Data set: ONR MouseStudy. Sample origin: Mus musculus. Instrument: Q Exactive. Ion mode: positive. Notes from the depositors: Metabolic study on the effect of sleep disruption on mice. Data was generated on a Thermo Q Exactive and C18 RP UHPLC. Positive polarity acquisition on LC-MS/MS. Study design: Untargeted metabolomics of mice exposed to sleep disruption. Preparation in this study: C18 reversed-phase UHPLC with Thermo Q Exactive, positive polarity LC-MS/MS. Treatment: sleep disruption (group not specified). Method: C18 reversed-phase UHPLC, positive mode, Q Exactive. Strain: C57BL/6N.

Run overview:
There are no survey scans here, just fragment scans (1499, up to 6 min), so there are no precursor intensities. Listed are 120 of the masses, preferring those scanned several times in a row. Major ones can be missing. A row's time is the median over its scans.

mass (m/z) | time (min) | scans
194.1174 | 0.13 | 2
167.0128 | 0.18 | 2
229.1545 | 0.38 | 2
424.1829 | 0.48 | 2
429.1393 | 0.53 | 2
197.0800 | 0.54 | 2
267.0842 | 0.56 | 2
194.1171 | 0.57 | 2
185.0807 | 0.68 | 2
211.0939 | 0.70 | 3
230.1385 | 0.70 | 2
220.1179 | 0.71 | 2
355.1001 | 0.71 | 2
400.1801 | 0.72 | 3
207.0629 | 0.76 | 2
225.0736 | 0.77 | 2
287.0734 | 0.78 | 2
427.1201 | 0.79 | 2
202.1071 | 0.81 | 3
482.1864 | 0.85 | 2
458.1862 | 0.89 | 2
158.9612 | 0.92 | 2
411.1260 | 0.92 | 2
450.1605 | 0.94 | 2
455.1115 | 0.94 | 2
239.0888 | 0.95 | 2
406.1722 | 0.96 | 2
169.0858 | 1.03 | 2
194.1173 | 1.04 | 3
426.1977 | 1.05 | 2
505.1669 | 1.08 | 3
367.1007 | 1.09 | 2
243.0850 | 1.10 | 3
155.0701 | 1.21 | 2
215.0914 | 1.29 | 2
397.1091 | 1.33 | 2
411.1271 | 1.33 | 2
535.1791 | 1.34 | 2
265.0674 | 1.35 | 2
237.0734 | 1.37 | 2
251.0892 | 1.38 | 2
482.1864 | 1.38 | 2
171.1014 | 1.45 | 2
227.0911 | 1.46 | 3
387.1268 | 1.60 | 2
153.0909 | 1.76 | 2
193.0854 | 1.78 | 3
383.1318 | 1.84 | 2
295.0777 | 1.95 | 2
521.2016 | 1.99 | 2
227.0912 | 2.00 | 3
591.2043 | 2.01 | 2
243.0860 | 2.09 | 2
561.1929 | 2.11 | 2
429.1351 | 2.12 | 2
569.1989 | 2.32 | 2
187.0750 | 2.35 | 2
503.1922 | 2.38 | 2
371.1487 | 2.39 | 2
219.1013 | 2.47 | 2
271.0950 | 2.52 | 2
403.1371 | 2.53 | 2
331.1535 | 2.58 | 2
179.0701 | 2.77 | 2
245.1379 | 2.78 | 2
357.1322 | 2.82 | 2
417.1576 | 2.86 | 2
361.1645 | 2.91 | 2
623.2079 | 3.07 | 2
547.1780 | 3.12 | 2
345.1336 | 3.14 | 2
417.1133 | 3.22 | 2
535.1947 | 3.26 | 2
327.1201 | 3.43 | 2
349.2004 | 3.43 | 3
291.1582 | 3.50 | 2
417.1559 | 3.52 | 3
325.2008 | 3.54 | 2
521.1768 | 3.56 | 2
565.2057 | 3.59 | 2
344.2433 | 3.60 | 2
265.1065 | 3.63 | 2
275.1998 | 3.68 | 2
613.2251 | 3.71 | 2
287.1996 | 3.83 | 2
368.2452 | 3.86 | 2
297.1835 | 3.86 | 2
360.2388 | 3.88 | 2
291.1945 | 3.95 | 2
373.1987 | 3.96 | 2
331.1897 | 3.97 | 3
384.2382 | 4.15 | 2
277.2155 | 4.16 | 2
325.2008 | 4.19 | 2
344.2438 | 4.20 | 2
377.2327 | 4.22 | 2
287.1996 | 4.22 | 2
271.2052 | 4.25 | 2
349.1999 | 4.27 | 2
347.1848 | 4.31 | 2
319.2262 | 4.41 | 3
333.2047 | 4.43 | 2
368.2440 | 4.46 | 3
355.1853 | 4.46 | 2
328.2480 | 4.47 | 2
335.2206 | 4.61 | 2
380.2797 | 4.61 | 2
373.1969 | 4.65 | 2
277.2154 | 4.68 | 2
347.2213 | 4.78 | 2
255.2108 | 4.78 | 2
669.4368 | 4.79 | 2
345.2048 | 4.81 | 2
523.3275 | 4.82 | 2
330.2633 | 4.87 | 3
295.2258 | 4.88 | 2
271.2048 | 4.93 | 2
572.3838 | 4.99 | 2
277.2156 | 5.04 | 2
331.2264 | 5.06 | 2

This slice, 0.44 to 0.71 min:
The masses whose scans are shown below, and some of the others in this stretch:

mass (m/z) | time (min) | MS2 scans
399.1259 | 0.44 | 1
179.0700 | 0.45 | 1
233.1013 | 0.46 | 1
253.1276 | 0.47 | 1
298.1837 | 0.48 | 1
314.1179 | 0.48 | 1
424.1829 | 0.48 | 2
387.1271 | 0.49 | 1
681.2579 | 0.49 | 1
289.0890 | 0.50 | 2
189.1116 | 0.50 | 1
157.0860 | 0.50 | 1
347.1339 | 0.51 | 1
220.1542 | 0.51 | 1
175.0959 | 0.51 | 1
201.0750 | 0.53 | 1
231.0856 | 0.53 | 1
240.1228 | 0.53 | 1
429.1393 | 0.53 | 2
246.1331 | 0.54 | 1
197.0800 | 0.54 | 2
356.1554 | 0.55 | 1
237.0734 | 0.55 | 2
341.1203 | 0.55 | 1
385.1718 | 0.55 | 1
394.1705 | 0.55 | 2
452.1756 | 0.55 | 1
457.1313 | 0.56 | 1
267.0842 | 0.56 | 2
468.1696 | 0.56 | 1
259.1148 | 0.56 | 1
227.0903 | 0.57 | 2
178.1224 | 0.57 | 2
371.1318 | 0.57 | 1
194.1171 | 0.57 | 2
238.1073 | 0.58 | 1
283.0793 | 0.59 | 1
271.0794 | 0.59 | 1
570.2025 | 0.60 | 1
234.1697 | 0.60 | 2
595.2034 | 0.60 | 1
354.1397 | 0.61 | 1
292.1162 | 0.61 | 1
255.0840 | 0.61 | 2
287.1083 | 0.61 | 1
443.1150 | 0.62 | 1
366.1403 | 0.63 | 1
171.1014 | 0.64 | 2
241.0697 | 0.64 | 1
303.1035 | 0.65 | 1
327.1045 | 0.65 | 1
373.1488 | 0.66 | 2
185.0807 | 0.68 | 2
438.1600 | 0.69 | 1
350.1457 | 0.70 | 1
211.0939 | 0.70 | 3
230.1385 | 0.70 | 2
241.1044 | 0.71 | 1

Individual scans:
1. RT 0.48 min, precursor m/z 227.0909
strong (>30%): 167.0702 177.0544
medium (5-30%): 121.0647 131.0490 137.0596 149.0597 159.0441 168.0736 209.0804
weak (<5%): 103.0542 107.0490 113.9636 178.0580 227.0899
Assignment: Likely formula C11H14O5 ([M+H]+, ion C11H15O5+).
Assigned peaks: 131.0490 C9H7O+; 149.0597 C9H9O2+ loss of C2H6O3; 159.0441 C10H7O2+; 167.0702 C9H11O3+ loss of C2H4O2; 177.0544 C10H9O3+; 209.0804 C11H13O4+ loss of H2O; 227.0899 precursor

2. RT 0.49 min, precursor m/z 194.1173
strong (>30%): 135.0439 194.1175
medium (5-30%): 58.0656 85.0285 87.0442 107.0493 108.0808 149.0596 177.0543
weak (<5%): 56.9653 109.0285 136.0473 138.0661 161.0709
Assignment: Likely formula C11H15NO2 ([M+H]+, ion C11H16NO2+).
Assigned peaks: 58.0656 C3H8N+ loss of C8H8O2; 85.0285 C4H5O2+ loss of C7H11N; 87.0442 C4H7O2+ loss of C7H9N; 107.0493 C7H7O+ loss of C4H9NO; 108.0808 C7H10N+ loss of C4H6O2; 109.0285 C6H5O2+ loss of C5H11N; 135.0439 C8H7O2+ loss of C3H9N; 149.0596 C9H9O2+ loss of C2H7N; 194.1175 precursor

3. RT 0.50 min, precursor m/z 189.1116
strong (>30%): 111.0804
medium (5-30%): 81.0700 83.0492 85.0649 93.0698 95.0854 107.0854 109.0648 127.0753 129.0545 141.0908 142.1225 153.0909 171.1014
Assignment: Composition C9H17O4+; not identified further.
Assigned peaks: 81.0700 C6H9+ loss of C3H8O4; 83.0492 C5H7O+ loss of C4H10O3; 85.0649 C5H9O+ loss of C4H8O3; 93.0698 C7H9+; 95.0854 C7H11+ loss of C2H6O4; 107.0854 C8H11+; 109.0648 C7H9O+; 111.0804 C7H11O+ loss of C2H6O3; 127.0753 C7H11O2+ loss of C2H6O2; 129.0545 C6H9O3+ loss of C3H8O; 141.0908 C8H13O2+ loss of CH4O2; 153.0909 C9H13O2+ loss of 2 H2O; 171.1014 C9H15O3+ loss of H2O

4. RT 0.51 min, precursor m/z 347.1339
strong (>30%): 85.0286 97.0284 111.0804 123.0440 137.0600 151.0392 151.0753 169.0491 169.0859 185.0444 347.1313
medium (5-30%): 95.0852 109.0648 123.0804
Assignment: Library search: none. Tentative formulas, best first: C15H23O9+, score 0.65; C16H19N4O5+, score 0.33. If right, neutral C15H22O9, [M+H]+. Under C15H23O9+: fragment formulas: 185.0444 C8H9O5+, 169.0859 C9H13O3+, 169.0491 C8H9O4+, 151.0753 C9H11O2+, 151.0392 C8H7O3+, 123.0804 C8H11O+, 123.0440 C7H7O2+, 111.0804 C7H11O+, 109.0648 C7H9O+, 97.0284 C5H5O2+, 95.0852 C7H11+, 85.0286 C4H5O2+.

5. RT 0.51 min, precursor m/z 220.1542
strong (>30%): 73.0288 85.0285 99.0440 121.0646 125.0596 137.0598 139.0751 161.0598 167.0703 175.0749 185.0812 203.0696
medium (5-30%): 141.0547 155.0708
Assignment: Likely formula C10H18O4 ([M+NH4]+, ion C10H22NO4+).

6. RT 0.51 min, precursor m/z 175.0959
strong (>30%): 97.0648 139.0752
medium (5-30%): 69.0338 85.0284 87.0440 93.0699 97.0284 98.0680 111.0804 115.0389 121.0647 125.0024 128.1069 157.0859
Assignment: Composition C8H15O4+; not identified further.
Assigned peaks: 69.0338 C4H5O+ loss of C4H10O3; 85.0284 C4H5O2+ loss of C4H10O2; 87.0440 C4H7O2+ loss of C4H8O2; 93.0699 C7H9+; 97.0284 C5H5O2+; 97.0648 C6H9O+ loss of C2H6O3; 111.0804 C7H11O+ loss of CH2O2 + H2O; 115.0389 C5H7O3+ loss of C3H8O; 139.0752 C8H11O2+ loss of 2 H2O; 157.0859 C8H13O3+ loss of H2O

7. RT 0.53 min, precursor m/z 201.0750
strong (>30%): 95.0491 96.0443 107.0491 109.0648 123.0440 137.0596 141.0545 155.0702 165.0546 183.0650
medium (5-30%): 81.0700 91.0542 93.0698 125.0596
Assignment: Composition C9H13O5+; not identified further.
Assigned peaks: 81.0700 C6H9+ loss of C3H4O5; 91.0542 C7H7+ loss of C2H6O5; 93.0698 C7H9+ loss of C2H4O5; 95.0491 C6H7O+ loss of C3H6O4; 107.0491 C7H7O+ loss of C2H6O4; 109.0648 C7H9O+ loss of C2H4O4; 123.0440 C7H7O2+ loss of C2H6O3; 125.0596 C7H9O2+ loss of C2H4O3; 141.0545 C7H9O3+ loss of C2H4O2; 155.0702 C8H11O3+ loss of CH2O2; 165.0546 C9H9O3+ loss of 2 H2O; 183.0650 C9H11O4+ loss of H2O

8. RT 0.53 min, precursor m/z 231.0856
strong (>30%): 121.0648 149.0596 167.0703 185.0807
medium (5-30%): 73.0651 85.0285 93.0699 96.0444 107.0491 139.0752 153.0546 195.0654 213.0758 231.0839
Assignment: Composition C10H15O6+; not identified further. This scan alone may not settle the call.
Assigned peaks: 73.0651 C4H9O+ loss of C6H6O5; 85.0285 C4H5O2+ loss of C6H10O4; 93.0699 C7H9+ loss of C3H6O6; 107.0491 C7H7O+ loss of C3H8O5; 139.0752 C8H11O2+ loss of C2H4O4; 149.0596 C9H9O2+; 153.0546 C8H9O3+ loss of C2H6O3; 167.0703 C9H11O3+ loss of CH2O2 + H2O; 185.0807 C9H13O4+ loss of CH2O2; 195.0654 C10H11O4+ loss of 2 H2O; 213.0758 C10H13O5+ loss of H2O; 231.0839 precursor

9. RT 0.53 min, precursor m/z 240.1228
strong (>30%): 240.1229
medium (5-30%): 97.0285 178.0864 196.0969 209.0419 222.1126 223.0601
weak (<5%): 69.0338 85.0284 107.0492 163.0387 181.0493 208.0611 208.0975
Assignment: Composition C12H18NO4+; not identified further. This scan alone may not settle the call.
Assigned peaks: 69.0338 C4H5O+ loss of C8H13NO3; 85.0284 C4H5O2+ loss of C8H13NO2; 97.0285 C5H5O2+ loss of C7H13NO2; 107.0492 C7H7O+ loss of C5H11NO3; 163.0387 C9H7O3+; 178.0864 C10H12NO2+ loss of C2H6O2; 181.0493 C9H9O4+ loss of C3H9N; 196.0969 C10H14NO3+ loss of C2H4O; 208.0975 C11H14NO3+ loss of CH4O; 222.1126 C12H16NO3+ loss of H2O; 240.1229 precursor

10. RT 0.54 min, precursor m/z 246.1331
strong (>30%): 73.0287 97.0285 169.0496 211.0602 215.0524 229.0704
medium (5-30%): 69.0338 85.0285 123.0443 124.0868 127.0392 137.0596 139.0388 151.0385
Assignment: Tentative composition C11H20NO5+.
Assigned peaks: 69.0338 C4H5O+ loss of C7H15NO4; 73.0287 C3H5O2+ loss of C8H15NO3; 85.0285 C4H5O2+ loss of C7H15NO3; 97.0285 C5H5O2+ loss of C6H15NO3; 123.0443 C7H7O2+; 127.0392 C6H7O3+ loss of C5H13NO2; 151.0385 C8H7O3+; 169.0496 C8H9O4+

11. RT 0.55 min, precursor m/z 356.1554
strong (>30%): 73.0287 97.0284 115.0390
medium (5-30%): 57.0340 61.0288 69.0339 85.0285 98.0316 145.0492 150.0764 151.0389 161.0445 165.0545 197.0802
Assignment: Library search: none. Tentative formulas, best first: C13H26NO10+, score 0.53. If right, neutral C13H22O10, [M+NH4]+. Under C13H26NO10+: fragment formulas: 197.0802 C10H13O4+, 165.0545 C9H9O3+, 161.0445 C6H9O5+, 151.0389 C8H7O3+, 150.0764 C5H12NO4+, 145.0492 C6H9O4+, 115.0390 C5H7O3+, 97.0284 C5H5O2+, 85.0285 C4H5O2+, 73.0287 C3H5O2+, 69.0339 C4H5O+, 61.0288 C2H5O2+, 57.0340 C3H5O+.

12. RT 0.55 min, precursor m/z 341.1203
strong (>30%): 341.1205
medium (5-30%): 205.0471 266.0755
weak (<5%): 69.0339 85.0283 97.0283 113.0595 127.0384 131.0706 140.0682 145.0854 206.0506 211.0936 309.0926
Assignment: Likely formula C14H22O8 ([M+Na]+, ion C14H22NaO8+).
Assigned peaks: 69.0339 C4H5O+; 85.0283 C4H5O2+; 97.0283 C5H5O2+; 113.0595 C6H9O2+; 127.0384 C6H7O3+; 131.0706 C6H11O3+; 145.0854 C7H13O3+ loss of C7H9NaO5; 205.0471 C9H10NaO4+ loss of C5H12O4; 211.0936 C9H16NaO4+ loss of C5H6O4; 266.0755 C11H15NaO6+•; 341.1205 precursor

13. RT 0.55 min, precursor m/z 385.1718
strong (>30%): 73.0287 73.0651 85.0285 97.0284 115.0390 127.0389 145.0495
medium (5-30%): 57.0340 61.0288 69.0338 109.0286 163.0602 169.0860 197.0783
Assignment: Likely formula C15H28O11 ([M+H]+, ion C15H29O11+).
Assigned peaks: 57.0340 C3H5O+; 61.0288 C2H5O2+; 69.0338 C4H5O+; 73.0287 C3H5O2+; 73.0651 C4H9O+; 85.0285 C4H5O2+; 97.0284 C5H5O2+; 109.0286 C6H5O2+; 115.0390 C5H7O3+; 127.0389 C6H7O3+; 145.0495 C6H9O4+; 163.0602 C6H11O5+; 169.0860 C9H13O3+

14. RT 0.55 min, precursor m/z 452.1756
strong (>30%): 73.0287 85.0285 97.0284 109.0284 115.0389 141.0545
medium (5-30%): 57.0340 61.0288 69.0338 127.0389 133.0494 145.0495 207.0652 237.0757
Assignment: Likely formula C18H26O12 ([M+NH4]+, ion C18H30NO12+). Likely class: Organooxygen compounds.
Assigned peaks: 57.0340 C3H5O+; 61.0288 C2H5O2+; 69.0338 C4H5O+; 73.0287 C3H5O2+; 85.0285 C4H5O2+; 97.0284 C5H5O2+; 109.0284 C6H5O2+; 115.0389 C5H7O3+; 127.0389 C6H7O3+; 133.0494 C5H9O4+; 141.0545 C7H9O3+; 145.0495 C6H9O4+; 207.0652 C11H11O4+; 237.0757 C12H13O5+

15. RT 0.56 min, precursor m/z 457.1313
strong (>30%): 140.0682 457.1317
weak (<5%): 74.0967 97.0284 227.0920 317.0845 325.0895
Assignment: Appears at about the same time as scan 14, and the two masses fit one molecule, C18H26O12, as [M+NH4]+ there and [M+Na]+ here. That would make the ion C18H26NaO12+.

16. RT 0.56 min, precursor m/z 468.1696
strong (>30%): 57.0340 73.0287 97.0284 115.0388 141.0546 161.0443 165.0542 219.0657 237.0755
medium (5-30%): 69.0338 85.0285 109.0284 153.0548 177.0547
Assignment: Composition C18H30NO13+; not identified further.
Assigned peaks: 57.0340 C3H5O+; 69.0338 C4H5O+; 73.0287 C3H5O2+; 85.0285 C4H5O2+; 97.0284 C5H5O2+; 109.0284 C6H5O2+; 115.0388 C5H7O3+; 141.0546 C7H9O3+; 153.0548 C8H9O3+; 161.0443 C6H9O5+; 165.0542 C9H9O3+; 177.0547 C10H9O3+; 219.0657 C12H11O4+; 237.0755 C12H13O5+

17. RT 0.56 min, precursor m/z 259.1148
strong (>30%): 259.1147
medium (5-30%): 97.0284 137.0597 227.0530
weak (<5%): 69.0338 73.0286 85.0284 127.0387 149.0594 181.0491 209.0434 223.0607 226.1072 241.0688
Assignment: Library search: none. No formula scored well. By mass alone: 73.0286 C3H5O2+, 69.0338 C4H5O+.

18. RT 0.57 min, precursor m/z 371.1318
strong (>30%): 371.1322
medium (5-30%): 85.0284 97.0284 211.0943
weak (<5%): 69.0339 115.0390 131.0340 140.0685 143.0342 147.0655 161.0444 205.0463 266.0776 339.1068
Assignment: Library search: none. No formula scored well. Mass differences fit CH4O to 339.1068. By mass alone: 115.0390 C5H7O3+, 97.0284 C5H5O2+, 85.0284 C4H5O2+, 69.0339 C4H5O+.

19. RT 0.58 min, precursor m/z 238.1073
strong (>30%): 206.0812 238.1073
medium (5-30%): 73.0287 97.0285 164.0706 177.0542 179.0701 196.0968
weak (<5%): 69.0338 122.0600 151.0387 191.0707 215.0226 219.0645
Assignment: Composition C12H16NO4+; not identified further.
Assigned peaks: 69.0338 C4H5O+ loss of C8H11NO3; 73.0287 C3H5O2+ loss of C9H11NO2; 97.0285 C5H5O2+ loss of C7H11NO2; 122.0600 C7H8NO+ loss of C5H8O3; 151.0387 C8H7O3+ loss of C4H9NO; 164.0706 C9H10NO2+ loss of C3H6O2; 177.0542 C10H9O3+ loss of C2H7NO; 179.0701 C10H11O3+ loss of C2H5NO; 191.0707 C11H11O3+ loss of CH5NO; 196.0968 C10H14NO3+ loss of C2H2O; 206.0812 C11H12NO3+ loss of CH4O; 238.1073 precursor

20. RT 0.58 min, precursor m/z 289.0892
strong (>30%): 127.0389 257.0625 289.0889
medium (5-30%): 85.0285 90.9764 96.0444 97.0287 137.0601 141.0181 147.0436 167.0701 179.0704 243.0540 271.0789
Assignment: Tentative composition C10H18NaO8+. This scan alone may not settle the call.
Assigned peaks: 85.0285 C4H5O2+; 97.0287 C5H5O2+; 127.0389 C6H7O3+; 141.0181 C6H5O4+; 147.0436 C9H7O2+; 167.0701 C9H11O3+; 257.0625 C9H14NaO7+ loss of CH4O; 271.0789 C10H16NaO7+ loss of H2O; 289.0889 precursor

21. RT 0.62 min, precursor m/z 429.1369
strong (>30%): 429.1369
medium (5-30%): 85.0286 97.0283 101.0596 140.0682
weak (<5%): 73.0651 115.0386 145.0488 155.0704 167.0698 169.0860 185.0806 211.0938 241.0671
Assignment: Likely formula C17H26O11 ([M+Na]+, ion C17H26NaO11+). This ion alone may not settle the call.
Assigned peaks: 73.0651 C4H9O+; 85.0286 C4H5O2+; 97.0283 C5H5O2+; 101.0596 C5H9O2+; 115.0386 C5H7O3+; 145.0488 C6H9O4+; 155.0704 C8H11O3+; 167.0698 C9H11O3+; 169.0860 C9H13O3+; 185.0806 C9H13O4+; 211.0938 C9H16NaO4+; 241.0671 C9H14NaO6+ loss of C8H12O5; 429.1369 precursor

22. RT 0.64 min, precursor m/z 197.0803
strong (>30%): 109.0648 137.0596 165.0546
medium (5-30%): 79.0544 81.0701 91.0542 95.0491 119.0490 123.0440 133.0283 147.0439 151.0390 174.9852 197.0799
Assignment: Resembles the [M+H]+ spectrum of 1-(2,4-dihydroxy-5-methylphenyl)-2-(4-methylphenoxy)ethanone (Cc1ccc(OCC(=O)c2cc(C)c(O)cc2O)cc1, m/z 273.1121); the precursor differs by -C6H4. Ion C10H13O4+, neutral C10H12O4. Treat the relationship as a lead only.
Assigned peaks: 79.0544 C6H7+ loss of C4H6O4; 81.0701 C6H9+ loss of C4H4O4; 91.0542 C7H7+ loss of C3H6O4; 95.0491 C6H7O+ loss of C4H6O3; 109.0648 C7H9O+ loss of C3H4O3; 119.0490 C8H7O+ loss of C2H6O3; 123.0440 C7H7O2+ loss of C3H6O2; 147.0439 C9H7O2+; 151.0390 C8H7O3+ loss of C2H6O; 165.0546 C9H9O3+ loss of CH4O; 197.0799 precursor

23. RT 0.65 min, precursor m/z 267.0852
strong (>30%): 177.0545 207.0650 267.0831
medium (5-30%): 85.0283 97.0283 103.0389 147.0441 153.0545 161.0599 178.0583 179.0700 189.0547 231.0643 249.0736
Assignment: Composition C13H15O6+; not identified further.
Assigned peaks: 85.0283 C4H5O2+ loss of C9H10O4; 97.0283 C5H5O2+ loss of C8H10O4; 103.0389 C4H7O3+ loss of C9H8O3; 147.0441 C9H7O2+ loss of C4H8O4; 153.0545 C8H9O3+ loss of C5H6O3; 161.0599 C10H9O2+ loss of C3H6O4; 177.0545 C10H9O3+ loss of C3H6O3; 179.0700 C10H11O3+ loss of C3H4O3; 189.0547 C11H9O3+ loss of C2H6O3; 207.0650 C11H11O4+ loss of C2H4O2; 231.0643 C13H11O4+ loss of 2 H2O; 267.0831 precursor

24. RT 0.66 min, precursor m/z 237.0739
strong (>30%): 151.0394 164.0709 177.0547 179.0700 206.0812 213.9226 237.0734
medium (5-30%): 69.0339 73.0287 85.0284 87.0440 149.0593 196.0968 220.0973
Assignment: Tentative composition C10H14NaO5+. This ion alone may not settle the call.
Assigned peaks: 69.0339 C4H5O+ loss of C6H9NaO4; 73.0287 C3H5O2+ loss of C7H9NaO3; 85.0284 C4H5O2+ loss of C6H9NaO3; 87.0440 C4H7O2+ loss of C6H7NaO3; 149.0593 C9H9O2+; 151.0394 C8H7O3+; 177.0547 C10H9O3+; 179.0700 C10H11O3+; 237.0734 precursor

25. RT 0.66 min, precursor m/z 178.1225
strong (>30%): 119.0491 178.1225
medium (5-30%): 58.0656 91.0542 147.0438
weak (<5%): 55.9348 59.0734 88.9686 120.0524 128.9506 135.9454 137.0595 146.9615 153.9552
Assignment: Likely trimethyl(phenacyl)azanium, C[N+](C)(C)CC(=O)c1ccccc1 (C11H16NO, [M]+). This scan alone may not settle the call.
Assigned peaks: 58.0656 C3H8N+ dimethyliminium; 91.0542 C7H7+ loss of C4H9NO; 119.0491 C8H7O+ from *CC(=O)c1ccccc1; 178.1225 precursor
Candidates for C11H16NO [M]+, with the chance of each: trimethyl(phenacyl)azanium, C[N+](C)(C)CC(=O)c1ccccc1 0.72; not listed 0.28

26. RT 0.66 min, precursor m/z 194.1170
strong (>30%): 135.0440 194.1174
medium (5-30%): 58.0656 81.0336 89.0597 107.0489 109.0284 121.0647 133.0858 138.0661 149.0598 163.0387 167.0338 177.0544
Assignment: Likely formula C11H15NO2 ([M+H]+, ion C11H16NO2+).
Assigned peaks: 58.0656 C3H8N+ loss of C8H8O2; 81.0336 C5H5O+ loss of C6H11NO; 107.0489 C7H7O+ loss of C4H9NO; 109.0284 C6H5O2+ loss of C5H11N; 135.0440 C8H7O2+ loss of C3H9N; 149.0598 C9H9O2+ loss of C2H7N; 194.1174 precursor

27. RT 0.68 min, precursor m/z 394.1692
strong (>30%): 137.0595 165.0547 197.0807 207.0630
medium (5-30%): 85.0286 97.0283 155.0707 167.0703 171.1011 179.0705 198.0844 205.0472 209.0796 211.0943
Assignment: Likely formula C16H24O10 ([M+NH4]+, ion C16H28NO10+).
Assigned peaks: 85.0286 C4H5O2+; 97.0283 C5H5O2+; 155.0707 C8H11O3+; 165.0547 C9H9O3+; 167.0703 C9H11O3+; 171.1011 C9H15O3+; 179.0705 C10H11O3+; 197.0807 C10H13O4+ loss of C6H15NO6
Candidates for C16H24O10 [M+NH4]+, with the chance of each: 6-O-methylcatalpol, COC1C2C=COC(OC3OC(CO)C(O)C(O)C3O)C2C2(CO)OC12 0.21; not listed 0.79

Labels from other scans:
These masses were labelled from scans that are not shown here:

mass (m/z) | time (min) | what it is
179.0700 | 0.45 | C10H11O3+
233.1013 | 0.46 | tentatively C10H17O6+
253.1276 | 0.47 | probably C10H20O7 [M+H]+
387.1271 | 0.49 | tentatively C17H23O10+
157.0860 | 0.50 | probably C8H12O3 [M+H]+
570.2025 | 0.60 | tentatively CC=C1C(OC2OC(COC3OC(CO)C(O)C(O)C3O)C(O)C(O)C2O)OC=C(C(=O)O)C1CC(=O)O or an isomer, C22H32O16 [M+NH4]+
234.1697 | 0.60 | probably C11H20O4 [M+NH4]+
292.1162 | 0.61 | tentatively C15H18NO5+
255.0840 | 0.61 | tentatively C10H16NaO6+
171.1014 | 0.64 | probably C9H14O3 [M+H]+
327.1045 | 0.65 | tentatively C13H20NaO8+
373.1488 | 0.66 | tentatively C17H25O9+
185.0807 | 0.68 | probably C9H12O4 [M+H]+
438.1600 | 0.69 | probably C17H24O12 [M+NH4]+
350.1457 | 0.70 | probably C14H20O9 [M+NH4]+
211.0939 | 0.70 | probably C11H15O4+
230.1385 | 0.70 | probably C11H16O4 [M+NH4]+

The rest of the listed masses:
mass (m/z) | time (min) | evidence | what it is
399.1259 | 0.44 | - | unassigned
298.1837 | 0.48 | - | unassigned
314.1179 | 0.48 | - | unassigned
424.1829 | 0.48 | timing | probably [M+NH4]+ of the molecule that gives 429.1393 (C17H26O11)
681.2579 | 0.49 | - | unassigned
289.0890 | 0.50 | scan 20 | tentatively C10H18NaO8+
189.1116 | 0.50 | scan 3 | C9H17O4+
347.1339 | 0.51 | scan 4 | unassigned
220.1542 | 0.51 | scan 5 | probably C10H18O4 [M+NH4]+
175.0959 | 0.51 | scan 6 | C8H15O4+
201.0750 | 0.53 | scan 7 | C9H13O5+
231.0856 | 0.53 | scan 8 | probably C10H15O6+
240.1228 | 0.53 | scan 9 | probably C12H18NO4+
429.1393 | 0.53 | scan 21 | probably C17H26O11 [M+Na]+
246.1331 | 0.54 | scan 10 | tentatively C11H20NO5+
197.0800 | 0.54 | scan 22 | probably C10H12O4 [M+H]+
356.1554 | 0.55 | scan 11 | unassigned
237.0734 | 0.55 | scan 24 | tentatively C10H14NaO5+
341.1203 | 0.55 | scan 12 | probably C14H22O8 [M+Na]+
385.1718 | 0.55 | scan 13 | probably C15H28O11 [M+H]+
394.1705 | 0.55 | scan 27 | probably C16H24O10 [M+NH4]+
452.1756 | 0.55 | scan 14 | probably C18H26O12 [M+NH4]+
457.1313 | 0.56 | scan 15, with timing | probably [M+Na]+ of the molecule that gives 452.1756 (C18H26O12)
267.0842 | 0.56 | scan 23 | C13H15O6+
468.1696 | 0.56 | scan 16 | C18H30NO13+
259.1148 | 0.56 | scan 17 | unassigned
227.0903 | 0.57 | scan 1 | probably C11H14O5 [M+H]+
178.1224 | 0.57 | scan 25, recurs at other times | likely trimethyl(phenacyl)azanium, C11H16NO [M]+ (perhaps background, or a peak's tail)
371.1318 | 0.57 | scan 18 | unassigned
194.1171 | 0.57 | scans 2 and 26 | probably C11H15NO2 [M+H]+
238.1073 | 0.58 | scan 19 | C12H16NO4+
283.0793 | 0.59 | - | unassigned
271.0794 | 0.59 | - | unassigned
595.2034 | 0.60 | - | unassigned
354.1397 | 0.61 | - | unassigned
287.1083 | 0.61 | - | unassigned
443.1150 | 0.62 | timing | probably [M+Na]+ of the molecule that gives 438.1600 (C17H24O12)
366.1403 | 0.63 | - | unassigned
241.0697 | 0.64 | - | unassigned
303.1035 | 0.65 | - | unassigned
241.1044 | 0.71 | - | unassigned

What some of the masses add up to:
- At 0.53 min, 2 masses probably come from one molecule, C17H26O11: 429.1393 [M+Na]+ and 424.1829 [M+NH4]+.
- At 0.55 min, 2 masses probably come from one molecule, C18H26O12: 452.1756 [M+NH4]+ and 457.1313 [M+Na]+.
- At 0.69 min, 2 masses probably come from one molecule, C17H24O12: 438.1600 [M+NH4]+ and 443.1150 [M+Na]+.